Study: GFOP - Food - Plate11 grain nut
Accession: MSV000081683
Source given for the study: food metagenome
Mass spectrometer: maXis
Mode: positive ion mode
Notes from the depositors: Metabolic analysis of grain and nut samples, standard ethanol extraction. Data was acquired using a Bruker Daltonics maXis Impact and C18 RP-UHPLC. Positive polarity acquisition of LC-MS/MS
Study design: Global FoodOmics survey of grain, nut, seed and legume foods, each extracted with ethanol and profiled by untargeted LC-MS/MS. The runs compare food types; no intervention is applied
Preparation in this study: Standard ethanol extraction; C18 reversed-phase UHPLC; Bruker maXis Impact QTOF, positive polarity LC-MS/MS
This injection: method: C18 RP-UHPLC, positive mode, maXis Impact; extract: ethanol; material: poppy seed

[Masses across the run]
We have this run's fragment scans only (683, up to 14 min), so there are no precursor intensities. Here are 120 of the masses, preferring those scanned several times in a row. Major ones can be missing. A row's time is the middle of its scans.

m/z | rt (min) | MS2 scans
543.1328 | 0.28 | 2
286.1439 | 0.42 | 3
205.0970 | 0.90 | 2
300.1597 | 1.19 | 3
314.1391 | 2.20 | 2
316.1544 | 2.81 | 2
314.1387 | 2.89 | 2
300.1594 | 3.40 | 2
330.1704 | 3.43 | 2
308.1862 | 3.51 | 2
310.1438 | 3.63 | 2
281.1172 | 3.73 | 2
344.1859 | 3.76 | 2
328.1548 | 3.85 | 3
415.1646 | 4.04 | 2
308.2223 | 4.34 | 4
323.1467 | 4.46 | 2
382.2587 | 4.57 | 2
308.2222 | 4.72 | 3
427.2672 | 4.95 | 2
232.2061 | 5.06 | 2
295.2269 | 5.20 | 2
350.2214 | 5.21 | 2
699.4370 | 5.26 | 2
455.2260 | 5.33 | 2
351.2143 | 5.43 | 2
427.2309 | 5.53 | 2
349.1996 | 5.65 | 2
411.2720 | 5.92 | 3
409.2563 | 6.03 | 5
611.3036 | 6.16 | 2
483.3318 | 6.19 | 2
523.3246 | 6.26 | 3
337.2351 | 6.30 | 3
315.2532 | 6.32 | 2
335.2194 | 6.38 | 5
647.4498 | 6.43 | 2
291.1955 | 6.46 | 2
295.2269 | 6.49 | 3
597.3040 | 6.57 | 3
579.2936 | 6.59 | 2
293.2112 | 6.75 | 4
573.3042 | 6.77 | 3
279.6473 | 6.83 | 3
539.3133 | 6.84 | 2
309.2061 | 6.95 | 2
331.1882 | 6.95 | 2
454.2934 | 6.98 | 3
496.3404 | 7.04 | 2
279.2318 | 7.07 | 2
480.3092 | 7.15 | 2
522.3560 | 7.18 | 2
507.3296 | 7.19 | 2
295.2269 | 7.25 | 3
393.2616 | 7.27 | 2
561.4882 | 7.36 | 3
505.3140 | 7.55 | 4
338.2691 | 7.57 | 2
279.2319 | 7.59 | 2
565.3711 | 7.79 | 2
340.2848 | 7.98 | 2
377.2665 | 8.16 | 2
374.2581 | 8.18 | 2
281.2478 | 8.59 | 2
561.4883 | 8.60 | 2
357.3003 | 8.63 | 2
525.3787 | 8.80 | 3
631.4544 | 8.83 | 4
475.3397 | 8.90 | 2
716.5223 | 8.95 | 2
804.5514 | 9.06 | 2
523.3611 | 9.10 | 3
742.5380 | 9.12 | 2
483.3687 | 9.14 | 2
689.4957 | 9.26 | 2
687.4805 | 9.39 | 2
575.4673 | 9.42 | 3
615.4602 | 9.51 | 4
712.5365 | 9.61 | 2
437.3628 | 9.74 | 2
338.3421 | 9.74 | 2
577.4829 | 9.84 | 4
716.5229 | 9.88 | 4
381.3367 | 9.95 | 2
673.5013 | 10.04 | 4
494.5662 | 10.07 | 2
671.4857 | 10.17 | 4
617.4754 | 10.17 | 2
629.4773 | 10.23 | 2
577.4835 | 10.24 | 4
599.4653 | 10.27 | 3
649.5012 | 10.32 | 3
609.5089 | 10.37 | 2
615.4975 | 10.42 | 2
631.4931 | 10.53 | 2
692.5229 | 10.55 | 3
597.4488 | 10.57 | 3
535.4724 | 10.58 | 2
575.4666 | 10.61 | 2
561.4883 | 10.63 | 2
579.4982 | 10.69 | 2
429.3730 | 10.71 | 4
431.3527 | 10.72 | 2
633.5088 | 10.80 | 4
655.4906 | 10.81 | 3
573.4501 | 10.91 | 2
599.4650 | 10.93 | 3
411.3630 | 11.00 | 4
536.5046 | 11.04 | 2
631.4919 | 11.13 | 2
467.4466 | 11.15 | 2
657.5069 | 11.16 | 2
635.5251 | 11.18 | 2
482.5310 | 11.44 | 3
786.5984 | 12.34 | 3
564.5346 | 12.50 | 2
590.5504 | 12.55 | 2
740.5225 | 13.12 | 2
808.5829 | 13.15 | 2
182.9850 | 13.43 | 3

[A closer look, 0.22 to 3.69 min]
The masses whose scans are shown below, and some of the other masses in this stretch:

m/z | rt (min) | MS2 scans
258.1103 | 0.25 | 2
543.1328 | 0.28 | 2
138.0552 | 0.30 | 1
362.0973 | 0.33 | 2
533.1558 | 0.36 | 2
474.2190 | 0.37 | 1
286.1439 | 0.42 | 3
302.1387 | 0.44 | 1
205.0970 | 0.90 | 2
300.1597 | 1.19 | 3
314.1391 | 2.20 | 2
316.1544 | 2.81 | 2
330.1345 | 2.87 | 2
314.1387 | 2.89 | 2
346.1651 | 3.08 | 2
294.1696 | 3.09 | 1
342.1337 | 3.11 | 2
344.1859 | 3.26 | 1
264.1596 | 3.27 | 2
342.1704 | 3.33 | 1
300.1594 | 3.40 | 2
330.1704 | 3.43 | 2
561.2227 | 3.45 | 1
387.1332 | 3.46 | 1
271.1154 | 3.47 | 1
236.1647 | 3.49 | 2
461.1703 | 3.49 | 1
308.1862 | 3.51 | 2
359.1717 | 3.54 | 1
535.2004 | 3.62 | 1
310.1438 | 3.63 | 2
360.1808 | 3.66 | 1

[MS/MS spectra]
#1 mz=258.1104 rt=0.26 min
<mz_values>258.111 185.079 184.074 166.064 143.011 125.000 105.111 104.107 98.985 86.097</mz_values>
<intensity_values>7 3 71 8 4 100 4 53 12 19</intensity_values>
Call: Neutral formula C8H20NO6P ([M+H]+); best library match Glycero-3-phosphocholine, SMILES C[N+](C)(C)CCOP(=O)([O-])OCC(O)CO. Compound class: Lipids and lipid-like molecules / Glycerophospholipids.
Peaks: m/z 258.111 C8H21NO6P+ precursor; m/z 184.074 C5H15NO4P+ phosphocholine head group; m/z 166.064 C5H13NO3P+ loss of C3H8O3; m/z 125.000 C2H6O4P+; m/z 104.107 C5H14NO+ choline; m/z 98.985 H4O4P+; m/z 86.097 C5H12N+

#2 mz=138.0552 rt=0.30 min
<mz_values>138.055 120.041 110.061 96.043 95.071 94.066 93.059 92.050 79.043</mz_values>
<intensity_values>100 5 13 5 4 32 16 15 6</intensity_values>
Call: Composition C7H8NO2+; not identified further. Confidence 0.98. Class: Pyridines and derivatives. A better scan would help confirm this.
Peaks: m/z 138.055 C7H8NO2+ precursor; m/z 110.061 C6H8NO+ loss of CO; m/z 94.066 C6H8N+ loss of CO2; m/z 92.050 C6H6N+ loss of CH2O2; m/z 79.043 C5H5N+•

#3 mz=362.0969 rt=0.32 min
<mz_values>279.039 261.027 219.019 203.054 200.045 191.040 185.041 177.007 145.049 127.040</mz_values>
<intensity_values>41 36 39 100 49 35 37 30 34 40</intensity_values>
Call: Neutral losses: C6H10O5 to 200.045.

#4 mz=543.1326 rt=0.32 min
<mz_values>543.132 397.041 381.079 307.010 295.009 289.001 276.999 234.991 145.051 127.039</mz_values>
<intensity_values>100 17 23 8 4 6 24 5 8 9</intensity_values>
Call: Composition C21H28NaO15+; not identified further. A better scan would help confirm this.

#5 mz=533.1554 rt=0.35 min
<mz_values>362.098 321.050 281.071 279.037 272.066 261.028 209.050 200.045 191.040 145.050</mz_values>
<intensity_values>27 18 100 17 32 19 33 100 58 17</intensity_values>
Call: Neutral losses: C12H20O10 to 209.050. Low-mass fragments fit 145.050 C6H9O4+.

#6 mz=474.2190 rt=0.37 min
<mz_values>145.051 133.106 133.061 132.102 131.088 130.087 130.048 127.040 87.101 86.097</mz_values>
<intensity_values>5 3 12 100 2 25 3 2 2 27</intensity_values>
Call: Low-mass fragments fit 132.102 C6H14NO2+, 130.087 C6H12NO2+.

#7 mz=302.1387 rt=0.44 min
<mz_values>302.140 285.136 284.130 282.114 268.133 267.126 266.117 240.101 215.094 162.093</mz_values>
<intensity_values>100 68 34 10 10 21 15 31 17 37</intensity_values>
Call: Composition C17H20NO4+; not identified further. Confidence 0.99.
Peaks: m/z 302.140 C17H20NO4+ precursor; m/z 285.136 C17H19NO3+•; m/z 267.126 C17H17NO2+•; m/z 266.117 C17H16NO2+ loss of 2 H2O; m/z 215.094 C13H13NO2+•; m/z 162.093 C10H12NO+
Candidates for C17H19NO4 [M+H]+, with the chance of each: 0.27 Noroxycodone, COc1ccc2c3c1OC1C(=O)CCC4(O)C(C2)NCCC314; 0.06 14-Hydroxymorphine, CN1CCC23c4c5ccc(O)c4OC2C(O)C=CC3(O)C1C5; 0.04 O=C1CCC2(O)C3Cc4ccc(O)c5c4C2(CCCN3)C1O5; 0.03 Oxymorphone, CN1CCC23c4c5ccc(O)c4OC2C(=O)CCC3(O)C1C5; 0.60 something else

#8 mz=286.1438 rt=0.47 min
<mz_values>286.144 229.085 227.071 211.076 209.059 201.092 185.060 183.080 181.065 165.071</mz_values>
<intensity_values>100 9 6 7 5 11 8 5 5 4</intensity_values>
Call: Composition C17H20NO3+; not identified further. Confidence 1.00. Class: Morphinans.
Peaks: m/z 286.144 C17H20NO3+ precursor; m/z 227.071 C14H11O3+ loss of C3H9N; m/z 211.076 C14H11O2+ loss of C3H9NO; m/z 201.092 C13H13O2+ loss of C4H7NO; m/z 185.060 C12H9O2+; m/z 181.065 C13H9O+; m/z 165.071 C13H9+

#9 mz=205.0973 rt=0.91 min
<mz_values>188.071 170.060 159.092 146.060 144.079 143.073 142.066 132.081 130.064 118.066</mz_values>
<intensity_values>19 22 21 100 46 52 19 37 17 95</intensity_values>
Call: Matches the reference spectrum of Tryptophan. Formula C11H12N2O2, ion [M+H]+, structure NC(Cc1c[nH]c2ccccc12)C(=O)O. Isomers are not excluded. Class: Organoheterocyclic compounds / Indoles and derivatives.
Peaks: m/z 188.071 C11H10NO2+ loss of NH3; m/z 170.060 C11H8NO+ loss of H2O + NH3; m/z 159.092 C10H11N2+ tryptophan immonium; m/z 146.060 C9H8NO+ loss of C2H5NO; m/z 143.073 C10H9N+•; m/z 142.066 C10H8N+ loss of CH5NO2; m/z 132.081 C9H10N+ loss of C2H3NO2; m/z 130.064 C9H8N+ indolylmethyl (quinolinium); m/z 118.066 C8H8N+ loss of C3H5NO2

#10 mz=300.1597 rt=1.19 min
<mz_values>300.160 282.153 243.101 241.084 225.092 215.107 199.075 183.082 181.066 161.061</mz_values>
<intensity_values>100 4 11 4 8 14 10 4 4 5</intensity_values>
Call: Ion formula probably C18H22NO3+. This spectrum alone may not be enough to confirm it.

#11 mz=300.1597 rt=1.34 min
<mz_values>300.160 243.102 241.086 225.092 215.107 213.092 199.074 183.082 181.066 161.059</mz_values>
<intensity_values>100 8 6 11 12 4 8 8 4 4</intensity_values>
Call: C18H21NO3, seen as [M+H]+. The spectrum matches Codeine, COc1ccc2c3c1OC1C(O)C=CC4C(C2)N(C)CCC341 (MSI level 2). (Alkaloids and derivatives / Morphinans).
Peaks: m/z 300.160 C18H22NO3+ precursor; m/z 243.102 C15H15O3+ loss of C3H7N; m/z 241.086 C15H13O3+ loss of C3H9N; m/z 225.092 C15H13O2+ loss of C3H9NO; m/z 215.107 C14H15O2+ loss of C4H7NO; m/z 213.092 C14H13O2+ loss of C4H9NO; m/z 183.082 C13H11O+; m/z 181.066 C13H9O+

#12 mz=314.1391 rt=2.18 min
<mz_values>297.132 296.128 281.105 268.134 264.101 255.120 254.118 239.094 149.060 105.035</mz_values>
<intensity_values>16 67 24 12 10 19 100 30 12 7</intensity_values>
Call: [M+H]+ of C18H19NO4; a weak lead is 14-Hydroxycodeinone, COc1ccc2c3c1OC1C(=O)C=CC4(O)C(C2)N(C)CCC314 or something close to it. Confidence 0.57. Class: Morphinans.
Peaks: m/z 281.105 C17H15NO3+•; m/z 268.134 C17H18NO2+ loss of CH2O2; m/z 254.118 C16H16NO2+ loss of C2H4O2; m/z 239.094 C15H13NO2+•; m/z 149.060 C9H9O2+
Candidates for C18H19NO4 [M+H]+, with the chance of each: 0.33 14-Hydroxycodeinone, COc1ccc2c3c1OC1C(=O)C=CC4(O)C(C2)N(C)CCC314; 0.10 COc1ccc2c3c1OC1C(=O)CCC4(O)C5N(C)C5(C2)CC314; 0.07 COc1ccc2c3c1OC1C(=O)CCC4(O)C(C2)C(=N)CCC314; 0.50 something else

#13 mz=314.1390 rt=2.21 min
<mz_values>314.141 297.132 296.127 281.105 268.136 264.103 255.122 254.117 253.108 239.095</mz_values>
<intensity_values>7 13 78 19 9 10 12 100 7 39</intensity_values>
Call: Putatively 14-Hydroxycodeinone (C18H19NO4, [M+H]+): COc1ccc2c3c1OC1C(=O)C=CC4(O)C(C2)N(C)CCC314. Class: Alkaloids and derivatives / Morphinans.
Peaks: m/z 314.141 C18H20NO4+ precursor; m/z 281.105 C17H15NO3+•; m/z 264.103 C17H14NO2+; m/z 254.117 C16H16NO2+ loss of C2H4O2; m/z 239.095 C15H13NO2+•

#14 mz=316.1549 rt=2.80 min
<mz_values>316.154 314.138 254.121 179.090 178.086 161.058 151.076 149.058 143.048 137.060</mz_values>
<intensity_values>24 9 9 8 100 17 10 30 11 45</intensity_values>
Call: Ion formula probably C18H22NO4+. This spectrum alone may not be enough to confirm it. Confidence 0.66.
Peaks: m/z 316.154 C18H22NO4+ precursor; m/z 178.086 C10H12NO2+; m/z 151.076 C9H11O2+; m/z 137.060 C8H9O2+

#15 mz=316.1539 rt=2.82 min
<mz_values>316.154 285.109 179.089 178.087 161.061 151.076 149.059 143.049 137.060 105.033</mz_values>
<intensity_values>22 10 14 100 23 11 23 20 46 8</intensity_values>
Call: [M+H]+ of C18H21NO4; a weak lead is Norreticuline, COc1ccc(CC2NCCc3cc(OC)c(O)cc32)cc1O or something close to it. Confidence 0.50. Class: Isoquinolines and derivatives.
Peaks: m/z 316.154 C18H22NO4+ precursor; m/z 178.087 C10H12NO2+; m/z 161.061 C10H9O2+; m/z 151.076 C9H11O2+; m/z 143.049 C10H7O+; m/z 137.060 C8H9O2+
Candidates for C18H21NO4 [M+H]+, with the chance of each: 0.34 Norreticuline, COc1ccc(CC2NCCc3cc(OC)c(O)cc32)cc1O; 0.04 COc1ccc(CC2CNCc3c2ccc(OC)c3O)cc1O; 0.04 nororientaline, COc1cc(CC2NCCc3cc(OC)c(O)cc32)ccc1O; 0.04 Norprotosinomenine, COc1ccc(CC2NCCc3cc(O)c(OC)cc32)cc1O; 0.54 something else

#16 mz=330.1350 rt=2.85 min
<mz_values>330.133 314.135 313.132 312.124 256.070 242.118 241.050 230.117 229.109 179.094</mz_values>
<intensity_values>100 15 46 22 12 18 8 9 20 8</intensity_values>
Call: Ion formula probably C18H20NO5+. Confidence 0.82.
Peaks: m/z 330.133 C18H20NO5+ precursor; m/z 313.132 C18H19NO4+•; m/z 312.124 C18H18NO4+ loss of H2O; m/z 242.118 C15H16NO2+ loss of C3H4O3; m/z 241.050 C14H9O4+ loss of C4H11NO; m/z 179.094 C10H13NO2+•
Candidates for C18H19NO5 [M+H]+, with the chance of each: 0.11 COC1=CC23CCC[N+]2([O-])CCc2cc4c(cc2C3C1=O)OCO4 (in silico); 0.04 CN1CCC23CCC(=O)C4(O)OC(CC142)c1cc2c(cc13)OCO2; 0.03 COc1ccc2c3c1OC1C(=O)C=CC4(O)C(C2)[N+](C)([O-])CCC314 (in silico); 0.82 something else

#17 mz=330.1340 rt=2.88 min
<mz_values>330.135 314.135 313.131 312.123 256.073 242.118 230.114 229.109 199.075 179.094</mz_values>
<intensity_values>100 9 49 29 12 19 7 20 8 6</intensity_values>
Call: Ion formula probably C18H20NO5+. Confidence 0.82.
Peaks: m/z 330.135 C18H20NO5+ precursor; m/z 313.131 C18H19NO4+•; m/z 256.073 C15H12O4+•; m/z 242.118 C15H16NO2+ loss of C3H4O3; m/z 199.075 C13H11O2+; m/z 179.094 C10H13NO2+•
Candidates for C18H19NO5 [M+H]+, with the chance of each: 0.11 COC1=CC23CCC[N+]2([O-])CCc2cc4c(cc2C3C1=O)OCO4 (in silico); 0.04 CN1CCC23CCC(=O)C4(O)OC(CC142)c1cc2c(cc13)OCO2; 0.03 COc1ccc2c3c1OC1C(=O)C=CC4(O)C(C2)[N+](C)([O-])CCC314 (in silico); 0.82 something else

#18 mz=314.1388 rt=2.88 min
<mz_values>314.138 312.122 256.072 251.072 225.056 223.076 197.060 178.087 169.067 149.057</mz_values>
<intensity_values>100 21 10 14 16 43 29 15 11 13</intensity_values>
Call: Ion formula probably C18H20NO4+.

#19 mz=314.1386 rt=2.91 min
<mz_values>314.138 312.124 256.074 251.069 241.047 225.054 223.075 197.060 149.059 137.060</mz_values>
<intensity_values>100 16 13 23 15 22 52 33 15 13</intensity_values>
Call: Ion formula probably C18H20NO4+. This spectrum alone may not be enough to confirm it.

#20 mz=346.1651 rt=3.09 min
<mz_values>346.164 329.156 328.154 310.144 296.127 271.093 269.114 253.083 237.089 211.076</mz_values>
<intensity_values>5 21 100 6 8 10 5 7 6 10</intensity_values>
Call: Formula candidates: C19H24NO5+, score 0.95. The first would be C19H23NO5 as [M+H]+. If C19H24NO5+: assigned product ions: 328.154 C19H22NO4+, 310.144 C19H20NO3+, 211.076 C14H11O2+. Neutral losses: H2O to 328.154.

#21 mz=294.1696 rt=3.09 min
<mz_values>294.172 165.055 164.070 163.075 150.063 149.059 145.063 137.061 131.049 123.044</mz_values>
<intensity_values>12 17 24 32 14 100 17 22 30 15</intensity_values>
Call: Low-mass fragments fit 123.044 C7H7O2+.

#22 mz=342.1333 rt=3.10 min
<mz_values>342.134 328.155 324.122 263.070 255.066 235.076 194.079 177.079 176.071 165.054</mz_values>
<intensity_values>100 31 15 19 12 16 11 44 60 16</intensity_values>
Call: [M+H]+ of C19H19NO5; a weak lead is CN1CCc2cc(O)c(O)cc2C(=O)Cc2ccc3c(c2C1)OCO3 or something close to it. Confidence 0.50.
Peaks: m/z 342.134 C19H20NO5+ precursor; m/z 263.070 C17H11O3+; m/z 255.066 C15H11O4+ loss of C4H9NO; m/z 235.076 C16H11O2+; m/z 177.079 C10H11NO2+•; m/z 176.071 C10H10NO2+; m/z 165.054 C9H9O3+
Candidates for C19H19NO5 [M+H]+, with the chance of each: 0.38 CN1CCc2cc(O)c(O)cc2C(=O)Cc2ccc3c(c2C1)OCO3; 0.06 CN1CCc2cc3c(cc2C(=O)Cc2ccc(O)c(O)c2C1)OCO3; 0.56 something else

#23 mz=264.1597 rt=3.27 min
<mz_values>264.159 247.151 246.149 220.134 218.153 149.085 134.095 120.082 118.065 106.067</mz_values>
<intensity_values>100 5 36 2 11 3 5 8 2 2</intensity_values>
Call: Likely formula C15H21NO3 ([M+H]+, ion C15H22NO3+). Confidence 0.76.
Peaks: m/z 264.159 C15H22NO3+ precursor; m/z 246.149 C15H20NO2+ loss of H2O; m/z 220.134 C13H18NO2+ loss of C2H4O; m/z 120.082 C8H10N+; m/z 118.065 C8H8N+

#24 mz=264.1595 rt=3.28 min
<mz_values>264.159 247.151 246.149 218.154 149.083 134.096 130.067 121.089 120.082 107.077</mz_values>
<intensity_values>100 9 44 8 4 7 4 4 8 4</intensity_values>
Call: Likely formula C15H21NO3 ([M+H]+, ion C15H22NO3+). Confidence 0.85.
Peaks: m/z 264.159 C15H22NO3+ precursor; m/z 246.149 C15H20NO2+ loss of H2O; m/z 218.154 C14H20NO+ loss of CH2O2; m/z 134.096 C9H12N+; m/z 120.082 C8H10N+

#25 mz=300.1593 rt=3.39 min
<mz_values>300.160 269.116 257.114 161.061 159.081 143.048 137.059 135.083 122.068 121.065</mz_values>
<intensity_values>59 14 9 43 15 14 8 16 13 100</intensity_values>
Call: Formula candidates: C18H22NO3+, score 0.86. The first would be C18H21NO3 as [M+H]+. If C18H22NO3+: peaks explained: 161.061 C10H9O2+, 159.081 C11H11O+, 137.059 C8H9O2+, 121.065 C8H9O+.

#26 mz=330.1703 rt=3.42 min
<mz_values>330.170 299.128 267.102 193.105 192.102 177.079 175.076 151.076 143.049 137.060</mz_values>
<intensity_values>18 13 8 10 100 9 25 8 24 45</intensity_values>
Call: Reticuline, C19H23NO4, [M+H]+, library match (level 2). SMILES COc1ccc(CC2c3cc(O)c(OC)cc3CCN2C)cc1O. Class: Organoheterocyclic compounds / Isoquinolines and derivatives.
Peaks: m/z 330.170 C19H24NO4+ precursor; m/z 299.128 C18H19O4+ loss of CH5N; m/z 267.102 C17H15O3+; m/z 192.102 C11H14NO2+; m/z 175.076 C11H11O2+; m/z 151.076 C9H11O2+; m/z 143.049 C10H7O+; m/z 137.060 C8H9O2+

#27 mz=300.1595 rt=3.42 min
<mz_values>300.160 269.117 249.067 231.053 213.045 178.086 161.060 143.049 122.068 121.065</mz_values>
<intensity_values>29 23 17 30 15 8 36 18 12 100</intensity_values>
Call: Composition C18H22NO3+; not identified further. Confidence 1.00. Class: Isoquinolines and derivatives.
Peaks: m/z 300.160 C18H22NO3+ precursor; m/z 161.060 C10H9O2+; m/z 143.049 C10H7O+; m/z 121.065 C8H9O+

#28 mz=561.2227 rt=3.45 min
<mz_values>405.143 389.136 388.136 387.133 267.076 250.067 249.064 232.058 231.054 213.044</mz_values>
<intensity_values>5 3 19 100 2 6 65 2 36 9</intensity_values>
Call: Formula candidates: C23H37N4O10S+, score 0.09.

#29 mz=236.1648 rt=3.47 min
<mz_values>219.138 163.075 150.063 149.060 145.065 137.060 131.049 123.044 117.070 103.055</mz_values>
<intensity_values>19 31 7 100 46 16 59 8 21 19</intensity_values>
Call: Composition C14H22NO2+; not identified further. Confidence 1.00.
Peaks: m/z 219.138 C14H19O2+ loss of NH3; m/z 163.075 C10H11O2+ loss of C4H11N; m/z 149.060 C9H9O2+ loss of C5H13N; m/z 137.060 C8H9O2+ loss of C6H13N; m/z 123.044 C7H7O2+; m/z 117.070 C9H9+; m/z 103.055 C8H7+

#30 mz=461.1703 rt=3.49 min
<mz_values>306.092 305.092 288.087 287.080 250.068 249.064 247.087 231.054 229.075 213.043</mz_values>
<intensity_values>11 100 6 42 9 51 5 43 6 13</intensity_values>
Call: Formula candidates: C18H29N4O8S+, score 0.14.

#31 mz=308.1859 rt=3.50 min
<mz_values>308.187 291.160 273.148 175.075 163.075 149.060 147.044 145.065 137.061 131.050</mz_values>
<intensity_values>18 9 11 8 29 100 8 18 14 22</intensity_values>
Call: Composition C17H26NO4+; not identified further. Confidence 0.99.
Peaks: m/z 308.187 C17H26NO4+ precursor; m/z 291.160 C17H23O4+ loss of NH3; m/z 175.075 C11H11O2+; m/z 163.075 C10H11O2+; m/z 149.060 C9H9O2+; m/z 147.044 C9H7O2+; m/z 145.065 C10H9O+; m/z 137.061 C8H9O2+; m/z 131.050 C9H7O+

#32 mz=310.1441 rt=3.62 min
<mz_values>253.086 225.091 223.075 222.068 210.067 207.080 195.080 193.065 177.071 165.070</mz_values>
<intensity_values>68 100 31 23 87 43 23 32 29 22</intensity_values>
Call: Composition C19H20NO3+; not identified further. Confidence 0.97.
Peaks: m/z 253.086 C16H13O3+ loss of C3H7N; m/z 225.091 C15H13O2+ loss of C4H7NO; m/z 223.075 C15H11O2+ loss of C4H9NO; m/z 222.068 C15H10O2+•; m/z 210.067 C14H10O2+•; m/z 195.080 C14H11O+; m/z 193.065 C14H9O+; m/z 177.071 C14H9+; m/z 165.070 C13H9+

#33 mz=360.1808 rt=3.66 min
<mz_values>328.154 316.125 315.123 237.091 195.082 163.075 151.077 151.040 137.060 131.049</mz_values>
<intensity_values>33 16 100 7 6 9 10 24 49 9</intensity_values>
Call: Ion formula probably C20H26NO5+. Confidence 0.56.
Peaks: m/z 315.123 C18H19O5+ loss of C2H7N; m/z 195.082 C14H11O+; m/z 151.040 C8H7O3+; m/z 137.060 C8H9O2+; m/z 131.049 C9H7O+

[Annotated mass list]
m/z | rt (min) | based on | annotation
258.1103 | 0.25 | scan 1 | putatively Glycero-3-phosphocholine, C8H20NO6P [M+H]+
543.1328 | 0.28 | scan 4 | probably C21H28NaO15+
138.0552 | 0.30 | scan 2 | probably C7H8NO2+
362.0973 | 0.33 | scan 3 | unknown
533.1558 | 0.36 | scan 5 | unknown
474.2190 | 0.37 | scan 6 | unknown
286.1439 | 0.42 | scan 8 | C17H20NO3+
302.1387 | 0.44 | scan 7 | C17H20NO4+
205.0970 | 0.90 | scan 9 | putatively Tryptophan, C11H12N2O2 [M+H]+
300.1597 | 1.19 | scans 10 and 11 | putatively Codeine, C18H21NO3 [M+H]+
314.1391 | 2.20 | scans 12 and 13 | putatively 14-Hydroxycodeinone, C18H19NO4 [M+H]+
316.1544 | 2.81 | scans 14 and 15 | tentatively Norreticuline or an isomer, C18H21NO4 [M+H]+
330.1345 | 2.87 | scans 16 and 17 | tentatively C18H20NO5+
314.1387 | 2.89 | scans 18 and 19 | tentatively C18H20NO4+
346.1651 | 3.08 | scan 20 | unknown
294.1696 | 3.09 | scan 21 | unknown
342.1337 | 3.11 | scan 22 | tentatively CN1CCc2cc(O)c(O)cc2C(=O)Cc2ccc3c(c2C1)OCO3 or an isomer, C19H19NO5 [M+H]+
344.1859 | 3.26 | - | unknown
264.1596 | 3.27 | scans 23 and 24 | probably C15H21NO3 [M+H]+
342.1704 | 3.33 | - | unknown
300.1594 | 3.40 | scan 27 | C18H22NO3+
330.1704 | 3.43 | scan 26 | putatively Reticuline, C19H23NO4 [M+H]+
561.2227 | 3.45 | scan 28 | unknown
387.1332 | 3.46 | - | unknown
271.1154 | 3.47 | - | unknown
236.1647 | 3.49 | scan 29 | C14H22NO2+
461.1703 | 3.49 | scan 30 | unknown
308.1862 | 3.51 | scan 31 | C17H26NO4+
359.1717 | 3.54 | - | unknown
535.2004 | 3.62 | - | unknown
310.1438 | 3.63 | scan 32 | C19H20NO3+
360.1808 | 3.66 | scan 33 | tentatively C20H26NO5+